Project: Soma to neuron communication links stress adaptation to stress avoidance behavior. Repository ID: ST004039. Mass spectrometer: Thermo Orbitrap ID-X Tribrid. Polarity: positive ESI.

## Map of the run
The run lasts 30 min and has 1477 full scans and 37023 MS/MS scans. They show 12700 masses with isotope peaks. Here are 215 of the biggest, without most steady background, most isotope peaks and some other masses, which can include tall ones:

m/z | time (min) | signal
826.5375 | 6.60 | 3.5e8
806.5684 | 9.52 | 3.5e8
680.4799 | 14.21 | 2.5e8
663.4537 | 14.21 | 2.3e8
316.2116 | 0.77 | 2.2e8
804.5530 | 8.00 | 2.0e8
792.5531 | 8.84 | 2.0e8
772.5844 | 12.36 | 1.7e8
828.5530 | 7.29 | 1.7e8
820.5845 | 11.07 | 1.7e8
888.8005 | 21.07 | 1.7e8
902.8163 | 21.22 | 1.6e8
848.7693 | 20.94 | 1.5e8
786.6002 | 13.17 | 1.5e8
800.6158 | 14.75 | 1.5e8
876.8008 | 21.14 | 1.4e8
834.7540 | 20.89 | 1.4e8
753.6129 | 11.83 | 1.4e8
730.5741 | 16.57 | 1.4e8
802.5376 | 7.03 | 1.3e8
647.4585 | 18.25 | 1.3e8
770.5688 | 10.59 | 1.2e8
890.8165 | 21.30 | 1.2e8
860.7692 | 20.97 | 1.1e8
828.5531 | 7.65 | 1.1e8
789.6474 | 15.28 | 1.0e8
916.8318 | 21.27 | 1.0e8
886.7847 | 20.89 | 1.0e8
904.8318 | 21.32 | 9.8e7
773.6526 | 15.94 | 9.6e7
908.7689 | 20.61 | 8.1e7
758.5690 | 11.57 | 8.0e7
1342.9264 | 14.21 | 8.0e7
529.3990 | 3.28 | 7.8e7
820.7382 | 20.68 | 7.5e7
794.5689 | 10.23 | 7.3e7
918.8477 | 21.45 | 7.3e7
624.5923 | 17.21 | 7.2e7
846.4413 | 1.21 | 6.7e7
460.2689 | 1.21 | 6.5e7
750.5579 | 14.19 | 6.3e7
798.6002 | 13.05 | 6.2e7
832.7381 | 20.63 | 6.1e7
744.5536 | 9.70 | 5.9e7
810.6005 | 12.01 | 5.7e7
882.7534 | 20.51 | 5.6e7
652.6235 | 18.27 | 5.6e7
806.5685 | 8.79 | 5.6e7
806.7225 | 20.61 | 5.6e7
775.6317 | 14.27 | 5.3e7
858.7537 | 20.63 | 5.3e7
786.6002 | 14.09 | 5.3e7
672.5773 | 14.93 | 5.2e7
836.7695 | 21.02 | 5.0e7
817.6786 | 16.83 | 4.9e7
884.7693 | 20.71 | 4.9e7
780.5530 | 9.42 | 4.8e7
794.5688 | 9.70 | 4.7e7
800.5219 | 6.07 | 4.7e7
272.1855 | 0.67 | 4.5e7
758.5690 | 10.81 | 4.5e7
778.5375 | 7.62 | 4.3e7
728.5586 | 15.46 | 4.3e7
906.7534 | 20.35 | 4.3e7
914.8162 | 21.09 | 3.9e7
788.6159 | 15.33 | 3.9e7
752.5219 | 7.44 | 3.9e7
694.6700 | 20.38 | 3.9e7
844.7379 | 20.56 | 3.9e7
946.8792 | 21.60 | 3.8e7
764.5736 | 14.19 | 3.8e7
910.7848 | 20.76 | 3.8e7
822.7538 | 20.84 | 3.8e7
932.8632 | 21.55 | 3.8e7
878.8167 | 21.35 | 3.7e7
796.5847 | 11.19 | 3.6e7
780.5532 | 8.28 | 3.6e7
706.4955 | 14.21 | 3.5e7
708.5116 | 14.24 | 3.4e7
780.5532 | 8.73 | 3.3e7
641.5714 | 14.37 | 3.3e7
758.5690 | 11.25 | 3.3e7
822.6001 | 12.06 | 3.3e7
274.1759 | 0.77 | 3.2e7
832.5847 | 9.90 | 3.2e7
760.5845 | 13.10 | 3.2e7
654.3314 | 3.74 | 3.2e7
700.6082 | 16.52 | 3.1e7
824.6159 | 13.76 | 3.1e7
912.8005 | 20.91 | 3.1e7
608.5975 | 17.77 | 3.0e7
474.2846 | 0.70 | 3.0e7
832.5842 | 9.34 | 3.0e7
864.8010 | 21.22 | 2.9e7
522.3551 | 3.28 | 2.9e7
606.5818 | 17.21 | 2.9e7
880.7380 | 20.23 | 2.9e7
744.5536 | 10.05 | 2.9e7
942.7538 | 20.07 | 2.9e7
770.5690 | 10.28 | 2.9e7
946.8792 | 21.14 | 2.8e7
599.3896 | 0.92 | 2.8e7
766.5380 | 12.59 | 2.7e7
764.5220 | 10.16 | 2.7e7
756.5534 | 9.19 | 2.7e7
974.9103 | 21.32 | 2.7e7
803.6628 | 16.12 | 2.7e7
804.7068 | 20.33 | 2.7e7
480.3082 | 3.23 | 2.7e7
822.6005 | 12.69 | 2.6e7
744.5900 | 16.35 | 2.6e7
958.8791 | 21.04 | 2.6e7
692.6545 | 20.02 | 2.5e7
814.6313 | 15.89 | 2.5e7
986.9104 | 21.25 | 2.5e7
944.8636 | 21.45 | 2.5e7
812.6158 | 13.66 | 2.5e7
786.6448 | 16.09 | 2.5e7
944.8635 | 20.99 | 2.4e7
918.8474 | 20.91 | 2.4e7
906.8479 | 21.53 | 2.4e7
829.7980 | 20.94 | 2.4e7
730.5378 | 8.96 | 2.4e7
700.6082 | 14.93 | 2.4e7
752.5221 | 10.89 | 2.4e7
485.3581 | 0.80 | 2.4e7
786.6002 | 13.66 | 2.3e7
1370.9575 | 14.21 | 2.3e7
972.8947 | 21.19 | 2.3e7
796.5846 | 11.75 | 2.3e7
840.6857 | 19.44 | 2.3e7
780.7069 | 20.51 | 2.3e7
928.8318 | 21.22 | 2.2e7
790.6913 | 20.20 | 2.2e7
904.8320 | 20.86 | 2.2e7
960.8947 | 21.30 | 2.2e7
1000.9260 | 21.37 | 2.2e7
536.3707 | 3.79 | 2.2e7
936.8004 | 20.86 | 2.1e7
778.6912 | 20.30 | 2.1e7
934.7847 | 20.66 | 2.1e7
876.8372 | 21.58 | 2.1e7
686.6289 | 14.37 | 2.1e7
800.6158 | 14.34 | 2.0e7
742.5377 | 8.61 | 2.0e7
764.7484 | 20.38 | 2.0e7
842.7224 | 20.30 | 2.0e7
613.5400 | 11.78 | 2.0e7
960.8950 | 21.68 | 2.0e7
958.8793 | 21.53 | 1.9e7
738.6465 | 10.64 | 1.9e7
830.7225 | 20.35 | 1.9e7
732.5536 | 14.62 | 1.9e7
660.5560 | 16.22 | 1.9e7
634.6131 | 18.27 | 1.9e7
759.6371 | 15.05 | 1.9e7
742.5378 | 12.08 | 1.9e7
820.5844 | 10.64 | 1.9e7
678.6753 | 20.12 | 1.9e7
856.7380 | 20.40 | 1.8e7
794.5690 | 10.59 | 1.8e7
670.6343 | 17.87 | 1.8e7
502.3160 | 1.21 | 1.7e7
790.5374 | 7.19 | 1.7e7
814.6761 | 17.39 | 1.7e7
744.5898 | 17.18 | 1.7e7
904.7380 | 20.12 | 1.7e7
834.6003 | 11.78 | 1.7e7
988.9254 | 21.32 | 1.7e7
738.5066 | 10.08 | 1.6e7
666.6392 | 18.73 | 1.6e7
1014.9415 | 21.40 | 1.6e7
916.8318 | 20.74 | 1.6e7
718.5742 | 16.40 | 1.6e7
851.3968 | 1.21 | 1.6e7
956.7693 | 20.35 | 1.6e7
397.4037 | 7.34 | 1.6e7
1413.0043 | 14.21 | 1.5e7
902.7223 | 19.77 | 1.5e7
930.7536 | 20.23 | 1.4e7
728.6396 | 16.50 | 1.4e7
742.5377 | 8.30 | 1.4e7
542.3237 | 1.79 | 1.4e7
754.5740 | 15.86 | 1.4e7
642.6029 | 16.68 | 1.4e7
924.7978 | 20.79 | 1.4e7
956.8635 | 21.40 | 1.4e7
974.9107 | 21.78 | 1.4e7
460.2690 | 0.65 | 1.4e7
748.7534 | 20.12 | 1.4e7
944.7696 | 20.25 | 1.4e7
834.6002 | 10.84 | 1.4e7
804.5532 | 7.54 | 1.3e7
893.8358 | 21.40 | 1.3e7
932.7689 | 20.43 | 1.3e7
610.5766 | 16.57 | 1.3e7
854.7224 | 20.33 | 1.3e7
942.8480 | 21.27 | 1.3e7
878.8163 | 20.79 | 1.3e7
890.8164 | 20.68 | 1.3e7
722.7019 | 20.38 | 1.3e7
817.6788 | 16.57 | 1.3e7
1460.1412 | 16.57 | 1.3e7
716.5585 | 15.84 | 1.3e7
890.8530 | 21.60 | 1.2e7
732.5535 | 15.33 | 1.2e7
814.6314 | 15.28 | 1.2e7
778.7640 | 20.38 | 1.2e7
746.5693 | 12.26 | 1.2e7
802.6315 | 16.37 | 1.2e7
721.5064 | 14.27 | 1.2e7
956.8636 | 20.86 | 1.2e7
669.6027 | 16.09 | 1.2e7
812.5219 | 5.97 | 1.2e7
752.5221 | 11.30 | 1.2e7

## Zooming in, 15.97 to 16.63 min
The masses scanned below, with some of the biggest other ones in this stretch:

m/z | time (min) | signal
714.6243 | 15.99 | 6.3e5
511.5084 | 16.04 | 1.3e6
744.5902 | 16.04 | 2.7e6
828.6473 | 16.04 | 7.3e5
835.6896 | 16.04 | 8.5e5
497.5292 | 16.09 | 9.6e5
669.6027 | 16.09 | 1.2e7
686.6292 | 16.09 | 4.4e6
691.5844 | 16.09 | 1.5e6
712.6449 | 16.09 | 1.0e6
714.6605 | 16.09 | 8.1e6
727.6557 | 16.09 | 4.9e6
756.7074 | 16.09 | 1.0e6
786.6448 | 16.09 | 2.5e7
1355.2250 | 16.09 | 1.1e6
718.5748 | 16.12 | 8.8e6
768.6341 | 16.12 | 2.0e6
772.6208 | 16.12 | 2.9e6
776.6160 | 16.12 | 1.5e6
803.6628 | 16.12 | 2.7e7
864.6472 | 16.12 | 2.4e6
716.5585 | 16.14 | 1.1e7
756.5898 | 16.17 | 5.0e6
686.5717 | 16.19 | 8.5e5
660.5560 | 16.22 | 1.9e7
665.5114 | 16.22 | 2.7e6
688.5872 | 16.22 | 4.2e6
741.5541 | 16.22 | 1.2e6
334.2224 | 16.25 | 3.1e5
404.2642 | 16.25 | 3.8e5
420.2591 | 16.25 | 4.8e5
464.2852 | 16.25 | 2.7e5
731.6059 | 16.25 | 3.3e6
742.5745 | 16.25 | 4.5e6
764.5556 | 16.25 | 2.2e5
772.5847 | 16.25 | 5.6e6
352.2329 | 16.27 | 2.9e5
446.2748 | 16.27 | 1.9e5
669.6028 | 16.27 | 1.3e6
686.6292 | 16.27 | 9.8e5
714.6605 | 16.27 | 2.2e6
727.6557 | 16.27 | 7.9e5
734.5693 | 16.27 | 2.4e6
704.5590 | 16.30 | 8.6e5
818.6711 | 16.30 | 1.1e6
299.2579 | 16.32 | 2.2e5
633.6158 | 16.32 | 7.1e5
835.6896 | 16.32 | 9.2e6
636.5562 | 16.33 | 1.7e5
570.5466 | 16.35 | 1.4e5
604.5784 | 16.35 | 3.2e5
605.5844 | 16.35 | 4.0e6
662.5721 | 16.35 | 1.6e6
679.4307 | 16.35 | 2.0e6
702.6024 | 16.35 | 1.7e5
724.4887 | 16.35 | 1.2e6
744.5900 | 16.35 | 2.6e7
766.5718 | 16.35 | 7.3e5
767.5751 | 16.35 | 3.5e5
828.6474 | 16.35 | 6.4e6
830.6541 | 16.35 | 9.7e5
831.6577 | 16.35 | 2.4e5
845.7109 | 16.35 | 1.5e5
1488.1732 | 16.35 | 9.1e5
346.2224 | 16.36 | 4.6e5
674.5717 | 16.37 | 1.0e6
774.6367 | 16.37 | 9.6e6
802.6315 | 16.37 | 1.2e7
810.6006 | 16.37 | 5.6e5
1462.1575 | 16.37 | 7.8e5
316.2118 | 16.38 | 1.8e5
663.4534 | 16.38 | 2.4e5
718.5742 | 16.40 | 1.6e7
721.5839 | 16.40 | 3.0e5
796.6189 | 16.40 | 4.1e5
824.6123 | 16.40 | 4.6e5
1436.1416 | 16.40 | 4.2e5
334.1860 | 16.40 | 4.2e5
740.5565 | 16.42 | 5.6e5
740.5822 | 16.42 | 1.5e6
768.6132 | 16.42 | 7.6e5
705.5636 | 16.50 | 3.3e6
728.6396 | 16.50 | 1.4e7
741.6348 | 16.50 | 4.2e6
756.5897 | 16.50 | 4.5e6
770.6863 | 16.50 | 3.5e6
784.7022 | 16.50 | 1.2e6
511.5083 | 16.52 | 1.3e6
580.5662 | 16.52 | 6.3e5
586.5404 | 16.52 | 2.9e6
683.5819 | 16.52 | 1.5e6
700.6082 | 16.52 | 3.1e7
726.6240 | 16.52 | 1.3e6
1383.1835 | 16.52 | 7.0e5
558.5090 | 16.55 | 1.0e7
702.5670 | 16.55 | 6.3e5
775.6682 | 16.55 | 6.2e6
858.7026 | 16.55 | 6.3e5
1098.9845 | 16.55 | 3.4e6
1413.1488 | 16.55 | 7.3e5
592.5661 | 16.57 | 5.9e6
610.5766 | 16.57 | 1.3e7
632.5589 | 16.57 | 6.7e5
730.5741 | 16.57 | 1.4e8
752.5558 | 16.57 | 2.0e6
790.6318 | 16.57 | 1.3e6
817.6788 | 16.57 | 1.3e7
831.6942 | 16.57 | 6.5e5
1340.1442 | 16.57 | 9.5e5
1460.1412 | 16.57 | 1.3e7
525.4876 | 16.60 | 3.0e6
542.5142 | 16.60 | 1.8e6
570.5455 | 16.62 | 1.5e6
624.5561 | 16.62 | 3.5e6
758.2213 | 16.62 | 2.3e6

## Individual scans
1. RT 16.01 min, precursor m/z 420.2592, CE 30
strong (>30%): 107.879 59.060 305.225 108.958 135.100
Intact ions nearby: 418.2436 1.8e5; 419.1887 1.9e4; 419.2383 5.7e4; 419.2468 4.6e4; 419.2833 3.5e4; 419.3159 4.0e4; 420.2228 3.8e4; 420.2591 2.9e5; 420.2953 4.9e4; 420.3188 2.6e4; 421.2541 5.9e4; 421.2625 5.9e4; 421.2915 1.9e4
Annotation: Best ion formula, uncertain: C20H38NO8+. This scan alone may not settle the call. Some main peaks are unassigned, so the spectrum may be mixed.

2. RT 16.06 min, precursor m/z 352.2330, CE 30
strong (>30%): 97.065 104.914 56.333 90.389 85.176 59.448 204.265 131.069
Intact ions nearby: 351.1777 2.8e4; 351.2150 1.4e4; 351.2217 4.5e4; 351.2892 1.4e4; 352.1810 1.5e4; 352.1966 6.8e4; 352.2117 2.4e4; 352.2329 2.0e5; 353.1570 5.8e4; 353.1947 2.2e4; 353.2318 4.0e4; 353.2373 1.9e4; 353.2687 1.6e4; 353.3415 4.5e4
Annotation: Composition C16H34NO7+; not identified further. This ion alone may not settle the call. Some main peaks are unassigned, so the spectrum may be mixed.

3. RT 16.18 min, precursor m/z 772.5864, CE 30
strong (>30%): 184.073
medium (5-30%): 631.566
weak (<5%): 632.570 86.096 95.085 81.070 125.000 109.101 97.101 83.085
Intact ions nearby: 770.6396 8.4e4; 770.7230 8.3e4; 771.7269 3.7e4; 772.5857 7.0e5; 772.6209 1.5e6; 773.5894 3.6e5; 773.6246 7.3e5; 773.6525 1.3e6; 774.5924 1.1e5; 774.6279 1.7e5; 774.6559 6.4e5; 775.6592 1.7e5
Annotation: Composition C43H83NO8P+; not identified further. Class: Glycerophospholipids.
Fragment ions:
184.073 C5H15NO4P+
631.566 C41H75O4+

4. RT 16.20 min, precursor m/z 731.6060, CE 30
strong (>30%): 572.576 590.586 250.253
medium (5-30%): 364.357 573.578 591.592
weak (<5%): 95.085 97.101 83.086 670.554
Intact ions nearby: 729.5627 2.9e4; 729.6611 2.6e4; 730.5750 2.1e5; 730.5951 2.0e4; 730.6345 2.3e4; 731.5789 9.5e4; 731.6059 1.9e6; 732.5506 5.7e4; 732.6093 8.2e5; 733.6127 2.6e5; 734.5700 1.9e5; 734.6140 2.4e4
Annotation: Composition C41H84N2O6P+; not identified further.
Fragment ions:
95.085 C7H11+
97.101 C7H13+
250.253 C17H32N+
364.357 C24H46NO+
572.576 C39H74NO+
590.586 C39H76NO2+

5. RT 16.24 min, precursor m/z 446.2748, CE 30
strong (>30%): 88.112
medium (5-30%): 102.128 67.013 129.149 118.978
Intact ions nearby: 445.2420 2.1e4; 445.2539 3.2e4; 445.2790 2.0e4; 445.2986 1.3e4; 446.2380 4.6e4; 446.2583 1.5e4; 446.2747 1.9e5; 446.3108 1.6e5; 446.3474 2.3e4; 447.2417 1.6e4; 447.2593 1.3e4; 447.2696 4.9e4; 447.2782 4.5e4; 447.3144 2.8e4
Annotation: By mass alone: 102.128 C6H16N+, 88.112 C5H14N+. Tentative formulas, best first: C22H40NO8+ 0.54. The spectrum may be mixed.

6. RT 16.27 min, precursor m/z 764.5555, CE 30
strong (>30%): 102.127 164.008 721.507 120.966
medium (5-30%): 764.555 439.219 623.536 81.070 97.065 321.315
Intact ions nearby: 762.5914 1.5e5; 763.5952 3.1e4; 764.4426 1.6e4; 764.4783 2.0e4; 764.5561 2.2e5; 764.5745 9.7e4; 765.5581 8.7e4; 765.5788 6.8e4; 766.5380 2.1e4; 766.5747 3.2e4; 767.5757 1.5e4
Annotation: Composition C42H80NNaO7P+; not identified further. This ion alone may not settle the call.
Fragment ions:
81.070 C6H9+
97.065 C6H9O+
102.127 C6H16N+
164.008 C2H8NNaO4P+
321.315 C22H41O+
623.536 C40H72NaO3+
764.555 C42H80NNaO7P+ (precursor)

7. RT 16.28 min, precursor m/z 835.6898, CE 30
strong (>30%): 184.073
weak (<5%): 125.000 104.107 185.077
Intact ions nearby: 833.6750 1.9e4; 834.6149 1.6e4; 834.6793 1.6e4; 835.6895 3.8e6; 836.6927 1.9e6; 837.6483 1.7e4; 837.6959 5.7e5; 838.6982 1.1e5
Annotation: Composition C46H96N2O8P+; not identified further.
Fragment ions:
184.073 C5H15NO4P+

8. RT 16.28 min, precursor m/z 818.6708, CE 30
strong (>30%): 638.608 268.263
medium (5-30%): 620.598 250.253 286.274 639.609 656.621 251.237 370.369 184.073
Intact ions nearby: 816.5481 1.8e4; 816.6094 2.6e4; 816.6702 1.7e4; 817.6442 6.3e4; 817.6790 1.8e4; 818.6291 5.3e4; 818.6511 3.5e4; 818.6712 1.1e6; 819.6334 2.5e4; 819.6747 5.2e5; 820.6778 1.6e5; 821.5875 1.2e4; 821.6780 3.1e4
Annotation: [M+H]+ of HexCer 40:0;O4, C46H91NO10.
Fragment ions:
250.253 C17H32N+
251.237 C17H31O+
268.263 C17H34NO+
286.274 C17H36NO2+
620.598 C40H78NO3+
638.608 C40H80NO4+

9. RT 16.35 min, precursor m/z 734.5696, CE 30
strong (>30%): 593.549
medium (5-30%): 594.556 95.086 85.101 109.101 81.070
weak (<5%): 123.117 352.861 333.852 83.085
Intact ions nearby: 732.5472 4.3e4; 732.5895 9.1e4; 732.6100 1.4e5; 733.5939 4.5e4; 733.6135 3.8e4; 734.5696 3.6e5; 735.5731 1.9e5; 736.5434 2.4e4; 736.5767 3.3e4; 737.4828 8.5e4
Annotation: PE 35:0, C40H80NO8P, [M+H]+; phosphatidylethanolamine by its class-specific fragments. Only the total of carbons and double bonds is known.
Fragment ions:
81.070 C6H9+
83.085 C6H11+
85.101 C6H13+
95.086 C7H11+
109.101 C8H13+
123.117 C9H15+
593.549 C38H73O4+

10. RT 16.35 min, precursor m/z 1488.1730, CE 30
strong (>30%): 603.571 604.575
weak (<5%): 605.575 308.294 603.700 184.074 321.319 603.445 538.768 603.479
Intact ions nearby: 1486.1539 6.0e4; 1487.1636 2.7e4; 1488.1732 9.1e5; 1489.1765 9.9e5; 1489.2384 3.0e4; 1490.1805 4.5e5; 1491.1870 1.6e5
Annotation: Best ion formula, uncertain: C84H165N2O14P2+. This ion alone may not settle the call. Some main peaks are unassigned, so the spectrum may be mixed.

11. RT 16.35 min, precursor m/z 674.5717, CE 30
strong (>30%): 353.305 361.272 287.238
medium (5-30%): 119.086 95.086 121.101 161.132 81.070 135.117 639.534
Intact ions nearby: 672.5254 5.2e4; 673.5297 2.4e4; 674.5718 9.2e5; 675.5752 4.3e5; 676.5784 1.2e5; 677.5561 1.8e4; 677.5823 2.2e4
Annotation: Fragments are those of a diacylglycerol. Mass fits DG 19:1_20:4, C42H72O5, as [M+NH4]+.
Fragment ions:
81.070 C6H9+
95.086 C7H11+
119.086 C9H11+
121.101 C9H13+
135.117 C10H15+
161.132 C12H17+
353.305 C22H41O3+
361.272 C23H37O3+
639.534 C42H71O4+ (loss of H2O + NH3)

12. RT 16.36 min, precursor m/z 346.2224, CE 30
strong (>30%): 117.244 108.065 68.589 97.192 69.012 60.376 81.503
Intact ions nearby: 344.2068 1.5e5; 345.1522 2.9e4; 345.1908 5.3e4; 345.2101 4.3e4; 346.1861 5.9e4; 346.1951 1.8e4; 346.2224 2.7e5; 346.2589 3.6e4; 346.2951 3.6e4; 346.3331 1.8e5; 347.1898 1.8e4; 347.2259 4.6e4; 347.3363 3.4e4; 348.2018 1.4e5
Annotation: Best ion formula, uncertain: C17H32NO6+. This scan alone may not settle the call. Some main peaks are unassigned, so the spectrum may be mixed. The spectrum may be mixed.

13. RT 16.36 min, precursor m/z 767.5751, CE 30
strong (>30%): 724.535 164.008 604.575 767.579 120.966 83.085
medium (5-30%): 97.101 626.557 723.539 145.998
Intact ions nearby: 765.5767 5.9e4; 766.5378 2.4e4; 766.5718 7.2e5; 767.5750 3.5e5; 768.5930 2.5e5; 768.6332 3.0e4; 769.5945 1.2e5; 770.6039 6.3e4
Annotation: Best ion formula, uncertain: C42H82NNaO7P+.

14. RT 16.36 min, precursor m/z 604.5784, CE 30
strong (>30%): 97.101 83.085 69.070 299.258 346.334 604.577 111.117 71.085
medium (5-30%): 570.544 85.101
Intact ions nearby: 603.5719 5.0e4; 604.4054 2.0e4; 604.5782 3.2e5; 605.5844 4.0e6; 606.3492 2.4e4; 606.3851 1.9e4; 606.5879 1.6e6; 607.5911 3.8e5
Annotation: By mass alone: 111.117 C8H15+, 97.101 C7H13+, 85.101 C6H13+, 83.085 C6H11+, 71.085 C5H11+, 69.070 C5H9+.

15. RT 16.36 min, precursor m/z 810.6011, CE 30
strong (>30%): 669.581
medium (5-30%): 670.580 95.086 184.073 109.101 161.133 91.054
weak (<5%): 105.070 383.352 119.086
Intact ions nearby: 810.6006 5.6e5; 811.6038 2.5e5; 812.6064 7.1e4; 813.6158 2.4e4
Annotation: Composition C46H85NO8P+; not identified further.
Fragment ions:
91.054 C7H7+
95.086 C7H11+
105.070 C8H9+
109.101 C8H13+
161.133 C12H17+
184.073 C5H15NO4P+
383.352 C24H47O3+
669.581 C44H77O4+

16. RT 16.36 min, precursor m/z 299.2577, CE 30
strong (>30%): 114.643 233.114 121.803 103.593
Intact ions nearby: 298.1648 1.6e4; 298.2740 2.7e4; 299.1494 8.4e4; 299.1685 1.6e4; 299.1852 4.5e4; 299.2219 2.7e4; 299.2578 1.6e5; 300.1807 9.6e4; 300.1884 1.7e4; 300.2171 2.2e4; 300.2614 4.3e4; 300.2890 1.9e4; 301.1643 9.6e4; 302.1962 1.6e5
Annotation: Best ion formula, uncertain: C18H35O3+. This scan alone may not settle the call. Some main peaks are unassigned, so the spectrum may be mixed. The spectrum may be mixed.

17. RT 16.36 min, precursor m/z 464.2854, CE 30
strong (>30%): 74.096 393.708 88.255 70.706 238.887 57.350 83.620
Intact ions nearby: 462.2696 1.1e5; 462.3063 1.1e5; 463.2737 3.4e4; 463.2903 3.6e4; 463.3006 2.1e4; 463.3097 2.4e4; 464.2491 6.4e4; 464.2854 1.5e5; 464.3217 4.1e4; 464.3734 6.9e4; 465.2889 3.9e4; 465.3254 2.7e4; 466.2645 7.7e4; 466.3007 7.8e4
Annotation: Best ion formula, uncertain: C22H42NO9+. This ion alone may not settle the call. Some main peaks are unassigned, so the spectrum may be mixed. The spectrum may be mixed.

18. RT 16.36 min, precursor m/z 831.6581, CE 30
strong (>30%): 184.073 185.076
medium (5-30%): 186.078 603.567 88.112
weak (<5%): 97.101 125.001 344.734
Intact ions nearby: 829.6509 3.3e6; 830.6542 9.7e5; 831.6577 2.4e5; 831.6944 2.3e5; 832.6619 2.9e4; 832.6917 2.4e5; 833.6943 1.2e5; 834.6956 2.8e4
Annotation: Best ion formula, uncertain: C46H92N2O8P+.
Fragment ions:
88.112 C5H14N+
184.073 C5H15NO4P+
603.567 C35H75N2O5+

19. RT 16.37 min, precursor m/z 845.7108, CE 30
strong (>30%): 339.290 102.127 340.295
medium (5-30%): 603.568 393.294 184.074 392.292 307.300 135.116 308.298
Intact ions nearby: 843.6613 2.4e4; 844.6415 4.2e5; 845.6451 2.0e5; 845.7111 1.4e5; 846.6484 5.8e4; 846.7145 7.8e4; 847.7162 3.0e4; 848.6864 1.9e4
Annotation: By mass alone: 135.116 C10H15+, 102.127 C6H16N+. The spectrum may be mixed.

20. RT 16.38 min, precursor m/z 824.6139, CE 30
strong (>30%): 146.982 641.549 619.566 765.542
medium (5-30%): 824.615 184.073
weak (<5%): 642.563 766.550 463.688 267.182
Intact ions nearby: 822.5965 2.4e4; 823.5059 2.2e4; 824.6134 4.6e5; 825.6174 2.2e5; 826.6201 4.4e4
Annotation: Probably PC 37:1, C45H88NO8P, as [M+Na]+.
Fragment ions:
146.982 C2H5NaO4P+
619.566 C40H75O4+
641.549 C42H73O4+
824.615 C45H88NNaO8P+ (precursor)

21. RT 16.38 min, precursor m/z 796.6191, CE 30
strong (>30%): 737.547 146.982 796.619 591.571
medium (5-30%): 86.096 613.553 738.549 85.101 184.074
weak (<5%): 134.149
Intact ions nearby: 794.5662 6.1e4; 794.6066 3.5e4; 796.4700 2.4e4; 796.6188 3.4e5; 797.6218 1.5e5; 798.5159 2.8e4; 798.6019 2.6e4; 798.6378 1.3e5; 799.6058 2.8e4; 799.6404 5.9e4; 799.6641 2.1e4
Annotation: Best ion formula, uncertain: C44H88NNaO7P+. Class: Glycerophospholipids.
Fragment ions:
85.101 C6H13+
86.096 C5H12N+
146.982 C2H5NaO4P+
591.571 C39H75O3+
796.619 C44H88NNaO7P+ (precursor)

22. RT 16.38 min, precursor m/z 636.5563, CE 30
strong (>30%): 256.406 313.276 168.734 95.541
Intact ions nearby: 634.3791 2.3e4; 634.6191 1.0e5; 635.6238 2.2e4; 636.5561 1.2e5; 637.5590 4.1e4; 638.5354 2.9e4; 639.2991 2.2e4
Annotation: Composition C39H74NO5+; not identified further. This scan alone may not settle the call. Some main peaks are unassigned, so the spectrum may be mixed.

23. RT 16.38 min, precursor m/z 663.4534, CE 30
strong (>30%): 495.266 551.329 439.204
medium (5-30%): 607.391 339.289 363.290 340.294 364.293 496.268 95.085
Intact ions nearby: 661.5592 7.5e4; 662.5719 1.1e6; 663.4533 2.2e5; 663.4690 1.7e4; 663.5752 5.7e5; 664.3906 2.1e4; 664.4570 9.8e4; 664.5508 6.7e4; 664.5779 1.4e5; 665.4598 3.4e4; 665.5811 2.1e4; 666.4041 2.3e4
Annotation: [M+H]+ of C42H63O4P, probably Tris(2,4-di-tert-butylphenyl)phosphate, CC(C)(C)c1ccc(OP(=O)(Oc2ccc(C(C)(C)C)cc2C(C)(C)C)Oc2ccc(C(C)(C)C)cc2C(C)(C)C)c(C(C)(C)C)c1. The spectrum may be mixed.
Fragment ions:
95.085 C7H11+
495.266 C30H40O4P+
551.329 C34H48O4P+
607.391 C38H56O4P+ (loss of C4H8)
Chance of each structure for C42H63O4P [M+H]+:
Tris(2,4-di-tert-butylphenyl)phosphate, CC(C)(C)c1ccc(OP(=O)(Oc2ccc(C(C)(C)C)cc2C(C)(C)C)Oc2ccc(C(C)(C)C)cc2C(C)(C)C)c(C(C)(C)C)c1, p=0.75
tris(3,5-ditert-butylphenyl) phosphate, CC(C)(C)c1cc(OP(=O)(Oc2cc(C(C)(C)C)cc(C(C)(C)C)c2)Oc2cc(C(C)(C)C)cc(C(C)(C)C)c2)cc(C(C)(C)C)c1, p=0.04
something else, p=0.21

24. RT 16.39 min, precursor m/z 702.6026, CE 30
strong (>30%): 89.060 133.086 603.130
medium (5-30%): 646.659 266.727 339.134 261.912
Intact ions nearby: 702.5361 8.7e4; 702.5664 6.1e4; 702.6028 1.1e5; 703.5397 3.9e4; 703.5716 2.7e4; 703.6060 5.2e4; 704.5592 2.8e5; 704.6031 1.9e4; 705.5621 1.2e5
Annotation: Best ion formula, uncertain: C44H80NO5+. The spectrum may be mixed.
Chance of each structure for C44H79NO5 [M+H]+:
Aramchol, CCCCCCCCCCCCCCCCCCCC(=O)NC1CCC2(C)C(C1)CC(O)C1C2CC(O)C2(C)C(C(C)CCC(=O)O)CCC12, p=0.25
something else, p=0.75

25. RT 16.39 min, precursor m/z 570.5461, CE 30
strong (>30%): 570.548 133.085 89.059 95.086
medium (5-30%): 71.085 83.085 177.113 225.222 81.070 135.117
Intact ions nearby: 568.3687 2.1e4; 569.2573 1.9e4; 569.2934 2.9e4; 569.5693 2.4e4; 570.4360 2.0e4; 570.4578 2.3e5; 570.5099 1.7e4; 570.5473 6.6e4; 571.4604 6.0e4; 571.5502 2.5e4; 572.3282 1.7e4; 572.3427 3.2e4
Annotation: Best ion formula, uncertain: C35H72NO4+. The call may need more than this one scan. The spectrum may be mixed.
Fragment ions:
71.085 C5H11+
81.070 C6H9+
83.085 C6H11+
95.086 C7H11+
135.117 C10H15+
570.548 C35H72NO4+ (precursor)

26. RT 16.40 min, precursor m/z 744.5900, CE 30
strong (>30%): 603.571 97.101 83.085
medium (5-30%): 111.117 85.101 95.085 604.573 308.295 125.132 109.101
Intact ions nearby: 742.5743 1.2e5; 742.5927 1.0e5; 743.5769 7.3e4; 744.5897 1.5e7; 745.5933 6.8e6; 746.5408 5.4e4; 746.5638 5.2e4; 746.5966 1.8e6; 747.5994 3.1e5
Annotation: Composition C42H83NO7P+; not identified further. Class: Glycerophospholipids.
Fragment ions:
83.085 C6H11+
85.101 C6H13+
95.085 C7H11+
97.101 C7H13+
109.101 C8H13+
111.117 C8H15+
125.132 C9H17+
308.295 C20H38NO+
603.571 C40H75O3+

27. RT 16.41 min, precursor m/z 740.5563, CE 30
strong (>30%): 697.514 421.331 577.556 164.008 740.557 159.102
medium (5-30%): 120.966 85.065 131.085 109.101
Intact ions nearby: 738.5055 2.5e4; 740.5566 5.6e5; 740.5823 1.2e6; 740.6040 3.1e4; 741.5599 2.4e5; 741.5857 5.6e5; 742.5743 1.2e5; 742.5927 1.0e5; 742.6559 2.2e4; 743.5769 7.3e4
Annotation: Probably PE O-35:1, C40H80NO7P, as [M+Na]+. The spectrum may be mixed.
Fragment ions:
85.065 C5H9O+
109.101 C8H13+
131.085 C10H11+
159.102 C8H15O3+
164.008 C2H8NNaO4P+
421.331 C26H45O4+
577.556 C38H73O3+
697.514 C38H75NaO7P+ (loss of C2H5N)
740.557 C40H80NNaO7P+ (precursor)

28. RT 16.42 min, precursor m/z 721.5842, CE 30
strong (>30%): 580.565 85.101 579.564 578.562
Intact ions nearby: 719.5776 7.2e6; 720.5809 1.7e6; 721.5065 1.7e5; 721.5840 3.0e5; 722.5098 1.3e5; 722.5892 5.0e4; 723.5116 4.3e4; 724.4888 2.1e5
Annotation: A weak lead: PE O-34:1, C39H78NO7P, [M+NH4]+. This ion alone may not settle the call.
Fragment ions:
85.101 C6H13+
580.565 C37H74NO3+

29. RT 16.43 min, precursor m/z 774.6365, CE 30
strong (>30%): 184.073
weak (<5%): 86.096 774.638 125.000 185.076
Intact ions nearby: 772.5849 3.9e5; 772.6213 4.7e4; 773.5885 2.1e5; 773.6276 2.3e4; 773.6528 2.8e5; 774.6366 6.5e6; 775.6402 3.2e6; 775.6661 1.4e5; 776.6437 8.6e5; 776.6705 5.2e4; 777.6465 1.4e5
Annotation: [M+H]+ of PC O-36:1, C44H88NO7P.
Fragment ions:
184.073 C5H15NO4P+
774.638 C44H89NO7P+ (precursor)

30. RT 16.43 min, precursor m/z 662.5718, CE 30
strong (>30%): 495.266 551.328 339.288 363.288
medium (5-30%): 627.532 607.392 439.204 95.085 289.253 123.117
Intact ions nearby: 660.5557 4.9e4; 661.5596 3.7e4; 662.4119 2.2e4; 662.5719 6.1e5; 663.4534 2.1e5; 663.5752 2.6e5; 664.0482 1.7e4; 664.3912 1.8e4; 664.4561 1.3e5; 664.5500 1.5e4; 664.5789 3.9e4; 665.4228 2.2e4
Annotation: Lipid: DG 18:1_20:3 (C41H72O5, [M+NH4]+).
Fragment ions:
95.085 C7H11+
123.117 C9H15+
339.288 C21H39O3+
363.288 C23H39O3+
627.532 C41H71O4+ (loss of H2O + NH3)

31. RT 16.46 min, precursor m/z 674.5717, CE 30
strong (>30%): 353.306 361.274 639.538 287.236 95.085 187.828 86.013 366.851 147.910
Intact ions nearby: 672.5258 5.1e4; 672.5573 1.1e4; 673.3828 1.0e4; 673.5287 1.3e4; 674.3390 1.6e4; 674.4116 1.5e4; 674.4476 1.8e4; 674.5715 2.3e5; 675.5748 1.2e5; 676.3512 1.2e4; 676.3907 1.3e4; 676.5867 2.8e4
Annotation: Composition C42H76NO5+; not identified further. Class: Glycerolipids.
Fragment ions:
95.085 C7H11+
287.236 C20H31O+
353.306 C25H39N+•
361.274 C23H37O3+

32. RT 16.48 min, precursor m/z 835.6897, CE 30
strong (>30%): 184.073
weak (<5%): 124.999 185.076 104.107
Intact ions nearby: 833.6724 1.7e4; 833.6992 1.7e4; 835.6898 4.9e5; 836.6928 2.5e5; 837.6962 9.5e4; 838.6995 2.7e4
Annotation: Composition C46H96N2O8P+; not identified further.
Fragment ions:
184.073 C5H15NO4P+

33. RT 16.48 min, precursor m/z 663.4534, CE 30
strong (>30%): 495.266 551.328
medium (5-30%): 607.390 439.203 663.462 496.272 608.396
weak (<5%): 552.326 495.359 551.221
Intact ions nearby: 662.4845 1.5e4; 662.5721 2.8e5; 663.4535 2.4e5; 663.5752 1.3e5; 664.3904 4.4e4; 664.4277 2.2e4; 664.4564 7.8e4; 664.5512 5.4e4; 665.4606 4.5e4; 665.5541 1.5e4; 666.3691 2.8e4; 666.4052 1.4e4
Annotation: [M+H]+ of Tris(2,4-di-tert-butylphenyl)phosphate (C42H63O4P); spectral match. C(C)(C)(C)c1ccc(OP(=O)(Oc2ccc(C(C)(C)C)cc2C(C)(C)C)Oc2ccc(C(C)(C)C)cc2C(C)(C)C)c(C(C)(C)C)c1.
Fragment ions:
439.203 C26H32O4P+
495.266 C30H40O4P+
551.328 C34H48O4P+
607.390 C38H56O4P+ (loss of C4H8)

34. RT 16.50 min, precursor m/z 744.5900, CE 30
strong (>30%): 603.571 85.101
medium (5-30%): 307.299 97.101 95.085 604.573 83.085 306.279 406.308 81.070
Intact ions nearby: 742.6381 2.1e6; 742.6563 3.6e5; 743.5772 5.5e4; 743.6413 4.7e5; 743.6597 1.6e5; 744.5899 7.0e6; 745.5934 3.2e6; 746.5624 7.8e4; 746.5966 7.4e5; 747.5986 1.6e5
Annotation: Composition C42H83NO7P+; not identified further.
Fragment ions:
81.070 C6H9+
83.085 C6H11+
85.101 C6H13+
95.085 C7H11+
97.101 C7H13+
306.279 C20H36NO+
307.299 C21H39O+
406.308 C21H45NO4P+
603.571 C40H75O3+

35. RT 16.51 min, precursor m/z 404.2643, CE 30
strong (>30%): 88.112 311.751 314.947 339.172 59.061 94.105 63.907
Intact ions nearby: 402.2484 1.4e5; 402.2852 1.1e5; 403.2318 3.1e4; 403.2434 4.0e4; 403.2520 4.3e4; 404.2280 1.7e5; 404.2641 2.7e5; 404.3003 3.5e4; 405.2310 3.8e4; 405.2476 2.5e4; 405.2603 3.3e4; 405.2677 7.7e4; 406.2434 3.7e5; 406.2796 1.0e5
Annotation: Best ion formula, uncertain: C20H38NO7+. This scan alone may not settle the call. Some main peaks are unassigned, so the spectrum may be mixed.

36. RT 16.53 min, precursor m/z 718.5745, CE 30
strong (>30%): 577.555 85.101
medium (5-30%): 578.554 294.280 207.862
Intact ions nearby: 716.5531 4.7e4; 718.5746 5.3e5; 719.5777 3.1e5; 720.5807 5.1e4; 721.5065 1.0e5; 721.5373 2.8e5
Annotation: Appears at about the same time as scan 27, and together they fit one molecule, C40H80NO7P, as [M+Na]+ there and [M+H]+ here. The ion is then C40H81NO7P+.
Fragment ions:
85.101 C6H13+
577.555 C38H73O3+

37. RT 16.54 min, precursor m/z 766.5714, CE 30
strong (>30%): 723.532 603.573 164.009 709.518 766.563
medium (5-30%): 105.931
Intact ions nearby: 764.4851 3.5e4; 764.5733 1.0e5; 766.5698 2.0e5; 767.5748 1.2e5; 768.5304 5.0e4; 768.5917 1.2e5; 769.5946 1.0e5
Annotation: Best ion formula, uncertain: C42H82NNaO7P+. This scan alone may not settle the call.

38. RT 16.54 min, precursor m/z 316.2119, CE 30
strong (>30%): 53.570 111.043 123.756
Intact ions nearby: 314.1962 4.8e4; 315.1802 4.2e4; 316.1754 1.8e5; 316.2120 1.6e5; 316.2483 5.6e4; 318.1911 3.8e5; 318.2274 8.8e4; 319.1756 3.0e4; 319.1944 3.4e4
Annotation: Composition C16H30NO5+; not identified further. This scan alone may not settle the call. Some main peaks are unassigned, so the spectrum may be mixed. The spectrum may be mixed.

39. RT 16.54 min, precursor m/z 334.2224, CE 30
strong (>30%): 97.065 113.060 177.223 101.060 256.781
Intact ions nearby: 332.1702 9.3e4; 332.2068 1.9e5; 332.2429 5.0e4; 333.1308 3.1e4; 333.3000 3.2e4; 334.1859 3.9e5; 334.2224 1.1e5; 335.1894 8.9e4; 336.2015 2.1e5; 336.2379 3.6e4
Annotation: Best ion formula, uncertain: C16H32NO6+. This scan alone may not settle the call. The spectrum may be mixed.
Fragment ions:
97.065 C6H9O+
101.060 C5H9O2+
113.060 C6H9O2+

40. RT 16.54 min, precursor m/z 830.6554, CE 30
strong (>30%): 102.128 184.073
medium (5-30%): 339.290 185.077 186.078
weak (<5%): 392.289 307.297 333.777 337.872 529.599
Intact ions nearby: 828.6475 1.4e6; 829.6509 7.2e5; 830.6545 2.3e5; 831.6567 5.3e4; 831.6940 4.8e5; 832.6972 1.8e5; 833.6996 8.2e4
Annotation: Best ion formula, uncertain: C47H91NO8P+.

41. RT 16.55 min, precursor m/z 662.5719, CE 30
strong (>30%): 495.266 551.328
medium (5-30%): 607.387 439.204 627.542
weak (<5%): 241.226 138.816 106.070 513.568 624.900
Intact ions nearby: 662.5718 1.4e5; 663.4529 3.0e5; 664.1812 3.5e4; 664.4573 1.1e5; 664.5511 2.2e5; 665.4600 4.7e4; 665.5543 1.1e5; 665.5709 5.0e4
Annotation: Composition C41H76NO5+; not identified further. Some main peaks are unassigned, so the spectrum may be mixed.

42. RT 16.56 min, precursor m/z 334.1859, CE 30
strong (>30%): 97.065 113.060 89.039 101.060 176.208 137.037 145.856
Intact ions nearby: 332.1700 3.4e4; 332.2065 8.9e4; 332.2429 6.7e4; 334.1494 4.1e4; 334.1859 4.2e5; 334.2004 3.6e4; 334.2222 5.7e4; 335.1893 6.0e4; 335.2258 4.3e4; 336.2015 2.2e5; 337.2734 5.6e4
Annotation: Composition C15H28NO7+; not identified further. This scan alone may not settle the call.
Fragment ions:
89.039 C7H5+
97.065 C6H9O+
101.060 C5H9O2+
113.060 C6H9O2+

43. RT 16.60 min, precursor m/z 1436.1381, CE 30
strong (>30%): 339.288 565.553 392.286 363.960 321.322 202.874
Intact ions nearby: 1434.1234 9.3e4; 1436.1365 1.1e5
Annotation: Best ion formula, uncertain: C80H161N2O14P2+. This ion alone may not settle the call.

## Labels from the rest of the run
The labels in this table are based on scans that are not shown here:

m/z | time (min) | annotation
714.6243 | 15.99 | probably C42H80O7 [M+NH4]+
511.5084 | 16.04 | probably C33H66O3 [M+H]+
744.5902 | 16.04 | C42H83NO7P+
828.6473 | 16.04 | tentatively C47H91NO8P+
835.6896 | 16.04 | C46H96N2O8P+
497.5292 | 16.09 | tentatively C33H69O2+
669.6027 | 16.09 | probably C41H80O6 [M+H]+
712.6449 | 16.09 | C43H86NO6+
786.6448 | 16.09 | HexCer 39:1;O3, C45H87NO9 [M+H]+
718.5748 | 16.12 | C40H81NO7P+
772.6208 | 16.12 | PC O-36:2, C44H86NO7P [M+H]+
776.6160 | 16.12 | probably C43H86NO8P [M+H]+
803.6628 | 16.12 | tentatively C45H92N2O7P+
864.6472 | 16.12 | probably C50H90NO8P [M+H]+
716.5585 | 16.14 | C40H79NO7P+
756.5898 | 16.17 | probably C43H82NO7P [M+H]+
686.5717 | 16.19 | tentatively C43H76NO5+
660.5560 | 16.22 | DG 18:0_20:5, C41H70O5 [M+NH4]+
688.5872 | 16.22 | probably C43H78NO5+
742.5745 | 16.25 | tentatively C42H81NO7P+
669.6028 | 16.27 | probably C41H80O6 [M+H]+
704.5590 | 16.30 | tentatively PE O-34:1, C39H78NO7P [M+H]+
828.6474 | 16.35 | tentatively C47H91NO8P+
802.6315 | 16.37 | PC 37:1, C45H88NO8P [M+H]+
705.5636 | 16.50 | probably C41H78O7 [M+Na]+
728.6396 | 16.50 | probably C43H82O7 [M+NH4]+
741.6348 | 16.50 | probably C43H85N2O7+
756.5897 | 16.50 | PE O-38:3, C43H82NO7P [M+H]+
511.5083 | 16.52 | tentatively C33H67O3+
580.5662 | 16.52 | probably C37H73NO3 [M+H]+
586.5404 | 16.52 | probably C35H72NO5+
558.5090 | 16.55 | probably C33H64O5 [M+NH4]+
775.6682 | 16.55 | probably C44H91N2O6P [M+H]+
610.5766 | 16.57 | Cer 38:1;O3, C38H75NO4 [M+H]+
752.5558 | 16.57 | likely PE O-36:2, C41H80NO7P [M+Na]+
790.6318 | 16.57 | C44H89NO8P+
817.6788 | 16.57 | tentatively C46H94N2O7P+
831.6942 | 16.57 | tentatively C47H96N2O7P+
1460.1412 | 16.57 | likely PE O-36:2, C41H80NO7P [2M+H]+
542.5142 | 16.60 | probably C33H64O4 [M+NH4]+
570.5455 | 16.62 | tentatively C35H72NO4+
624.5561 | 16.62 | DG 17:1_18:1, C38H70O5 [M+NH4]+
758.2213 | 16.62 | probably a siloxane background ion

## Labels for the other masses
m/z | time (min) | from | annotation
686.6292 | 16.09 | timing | probably [M+NH4]+ of the molecule that gives 669.6027 (C41H80O6)
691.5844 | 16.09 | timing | probably [M+Na]+ of the molecule that gives 669.6027 (C41H80O6)
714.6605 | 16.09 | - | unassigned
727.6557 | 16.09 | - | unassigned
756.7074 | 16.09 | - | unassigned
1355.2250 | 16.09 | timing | probably [2M+NH4]+ of the molecule that gives 669.6027 (C41H80O6)
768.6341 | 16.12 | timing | probably [M+H-H2O]+ of the molecule that gives 786.6448 (HexCer 39:1;O3)
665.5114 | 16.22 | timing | probably [M+Na]+ of the molecule that gives 660.5560 (DG 18:0_20:5)
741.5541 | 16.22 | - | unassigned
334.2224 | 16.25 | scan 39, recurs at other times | tentatively C16H32NO6+ (the spectrum may be mixed) (perhaps background, or a peak's tail)
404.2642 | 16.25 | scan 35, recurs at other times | tentatively C20H38NO7+ (the spectrum may be mixed) (perhaps background, or a peak's tail)
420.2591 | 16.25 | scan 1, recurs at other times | tentatively C20H38NO8+ (the spectrum may be mixed) (perhaps background, or a peak's tail)
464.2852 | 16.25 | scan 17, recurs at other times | tentatively C22H42NO9+ (the spectrum may be mixed) (perhaps background, or a peak's tail)
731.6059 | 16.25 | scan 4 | C41H84N2O6P+
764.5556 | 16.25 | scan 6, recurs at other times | probably C42H80NNaO7P+ (perhaps background, or a peak's tail)
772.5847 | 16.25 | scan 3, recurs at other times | C43H83NO8P+ (perhaps background, or a peak's tail)
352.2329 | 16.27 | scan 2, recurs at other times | probably C16H34NO7+ (the spectrum may be mixed) (perhaps background, or a peak's tail)
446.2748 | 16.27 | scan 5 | unassigned
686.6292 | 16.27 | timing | probably [M+NH4]+ of the molecule that gives 669.6028 (C41H80O6)
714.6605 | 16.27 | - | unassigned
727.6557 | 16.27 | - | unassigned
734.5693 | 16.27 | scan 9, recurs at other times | PE 35:0, C40H80NO8P [M+H]+ (perhaps background, or a peak's tail)
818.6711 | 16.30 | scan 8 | HexCer 40:0;O4, C46H91NO10 [M+H]+
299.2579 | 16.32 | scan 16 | tentatively C18H35O3+ (the spectrum may be mixed)
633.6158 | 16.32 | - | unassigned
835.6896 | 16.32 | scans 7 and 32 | C46H96N2O8P+
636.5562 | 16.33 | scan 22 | probably C39H74NO5+ (the spectrum may be mixed)
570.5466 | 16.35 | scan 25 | tentatively C35H72NO4+ (the spectrum may be mixed)
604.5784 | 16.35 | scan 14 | unassigned
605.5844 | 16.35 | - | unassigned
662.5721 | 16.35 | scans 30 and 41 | DG 18:1_20:3, C41H72O5 [M+NH4]+
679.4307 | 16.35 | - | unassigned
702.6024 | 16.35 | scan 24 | tentatively C44H80NO5+ (the spectrum may be mixed)
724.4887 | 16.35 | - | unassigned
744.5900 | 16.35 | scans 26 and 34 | C42H83NO7P+
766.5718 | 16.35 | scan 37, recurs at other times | tentatively C42H82NNaO7P+ (perhaps background, or a peak's tail)
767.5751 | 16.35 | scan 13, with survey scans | probably an isotope peak of 766.5718
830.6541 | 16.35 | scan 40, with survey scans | probably an isotope peak of 828.6474
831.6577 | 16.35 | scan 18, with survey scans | probably an isotope peak of 828.6474, and not the ion that its scan alone suggests
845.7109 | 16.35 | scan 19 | unassigned
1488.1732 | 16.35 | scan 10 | tentatively C84H165N2O14P2+ (the spectrum may be mixed)
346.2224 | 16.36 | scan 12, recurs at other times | tentatively C17H32NO6+ (the spectrum may be mixed) (perhaps background, or a peak's tail)
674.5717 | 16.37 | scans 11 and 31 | DG 19:1_20:4, C42H72O5 [M+NH4]+
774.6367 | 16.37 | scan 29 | PC O-36:1, C44H88NO7P [M+H]+
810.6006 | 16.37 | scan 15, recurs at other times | C46H85NO8P+ (perhaps background, or a peak's tail)
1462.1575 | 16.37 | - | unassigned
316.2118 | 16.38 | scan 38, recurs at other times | probably C16H30NO5+ (the spectrum may be mixed) (perhaps background, or a peak's tail)
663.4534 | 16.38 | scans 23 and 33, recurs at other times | likely Tris(2,4-di-tert-butylphenyl)phosphate, C42H63O4P [M+H]+ (the spectrum may be mixed), usually a lab contaminant (perhaps background, or a peak's tail)
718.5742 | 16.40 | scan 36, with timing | probably [M+H]+ of the molecule that gives 740.5565 (likely PE O-35:1)
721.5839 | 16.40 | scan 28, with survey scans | probably an isotope peak of 718.5742, and not the ion that its scan alone suggests
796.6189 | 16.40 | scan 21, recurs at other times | tentatively C44H88NNaO7P+ (perhaps background, or a peak's tail)
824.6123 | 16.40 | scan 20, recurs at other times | likely PC 37:1, C45H88NO8P [M+Na]+ (perhaps background, or a peak's tail)
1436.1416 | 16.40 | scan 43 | tentatively C80H161N2O14P2+
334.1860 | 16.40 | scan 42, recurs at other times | probably C15H28NO7+ (perhaps background, or a peak's tail)
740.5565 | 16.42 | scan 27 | likely PE O-35:1, C40H80NO7P [M+Na]+ (the spectrum may be mixed)
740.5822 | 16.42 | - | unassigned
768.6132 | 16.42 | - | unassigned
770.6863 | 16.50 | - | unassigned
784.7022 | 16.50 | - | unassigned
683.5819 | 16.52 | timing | probably [M+H]+ of the molecule that gives 705.5636 (C41H78O7)
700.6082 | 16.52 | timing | probably [M+NH4]+ of the molecule that gives 705.5636 (C41H78O7)
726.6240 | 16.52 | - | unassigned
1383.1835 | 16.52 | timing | probably [2M+NH4]+ of the molecule that gives 705.5636 (C41H78O7)
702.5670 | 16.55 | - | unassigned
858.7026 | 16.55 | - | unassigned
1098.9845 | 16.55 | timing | probably [2M+NH4]+ of the molecule that gives 558.5090 (C33H64O5)
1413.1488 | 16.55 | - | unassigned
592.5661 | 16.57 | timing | probably [M+H-H2O]+ of the molecule that gives 610.5766 (Cer 38:1;O3)
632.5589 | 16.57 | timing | probably [M+Na]+ of the molecule that gives 610.5766 (Cer 38:1;O3)
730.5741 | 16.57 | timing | probably [M+H]+ of the molecule that gives 752.5558 (likely PE O-36:2)
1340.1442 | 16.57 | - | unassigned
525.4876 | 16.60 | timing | probably [M+H]+ of the molecule that gives 542.5142 (C33H64O4)

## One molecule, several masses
- At 16.09 min, 2 masses probably come from one molecule, HexCer 39:1;O3 (C45H87NO9): 786.6448 [M+H]+ and 768.6341 [M+H-H2O]+.
- At 16.09 min, 4 masses probably come from one molecule, C41H80O6: 669.6027 [M+H]+, 691.5844 [M+Na]+, 686.6292 [M+NH4]+ and 1355.2250 [2M+NH4]+.
- At 16.22 min, 2 masses probably come from one molecule, DG 18:0_20:5 (C41H70O5): 660.5560 [M+NH4]+ and 665.5114 [M+Na]+.
- At 16.27 min, 2 masses probably come from one molecule, C41H80O6: 669.6028 [M+H]+ and 686.6292 [M+NH4]+.
- At 16.42 min, 2 masses probably come from one molecule, likely PE O-35:1 (C40H80NO7P): 740.5565 [M+Na]+ and 718.5742 [M+H]+.
- At 16.50 min, 4 masses probably come from one molecule, C41H78O7: 705.5636 [M+Na]+, 683.5819 [M+H]+, 700.6082 [M+NH4]+ and 1383.1835 [2M+NH4]+.
- At 16.55 min, 2 masses probably come from one molecule, C33H64O5: 558.5090 [M+NH4]+ and 1098.9845 [2M+NH4]+.
- At 16.57 min, 3 masses probably come from one molecule, Cer 38:1;O3 (C38H75NO4): 610.5766 [M+H]+, 632.5589 [M+Na]+ and 592.5661 [M+H-H2O]+.
- At 16.57 min, 2 masses probably come from one molecule, likely PE O-36:2 (C41H80NO7P): 752.5558 [M+Na]+ and 730.5741 [M+H]+.
- At 16.60 min, 2 masses probably come from one molecule, C33H64O4: 542.5142 [M+NH4]+ and 525.4876 [M+H]+.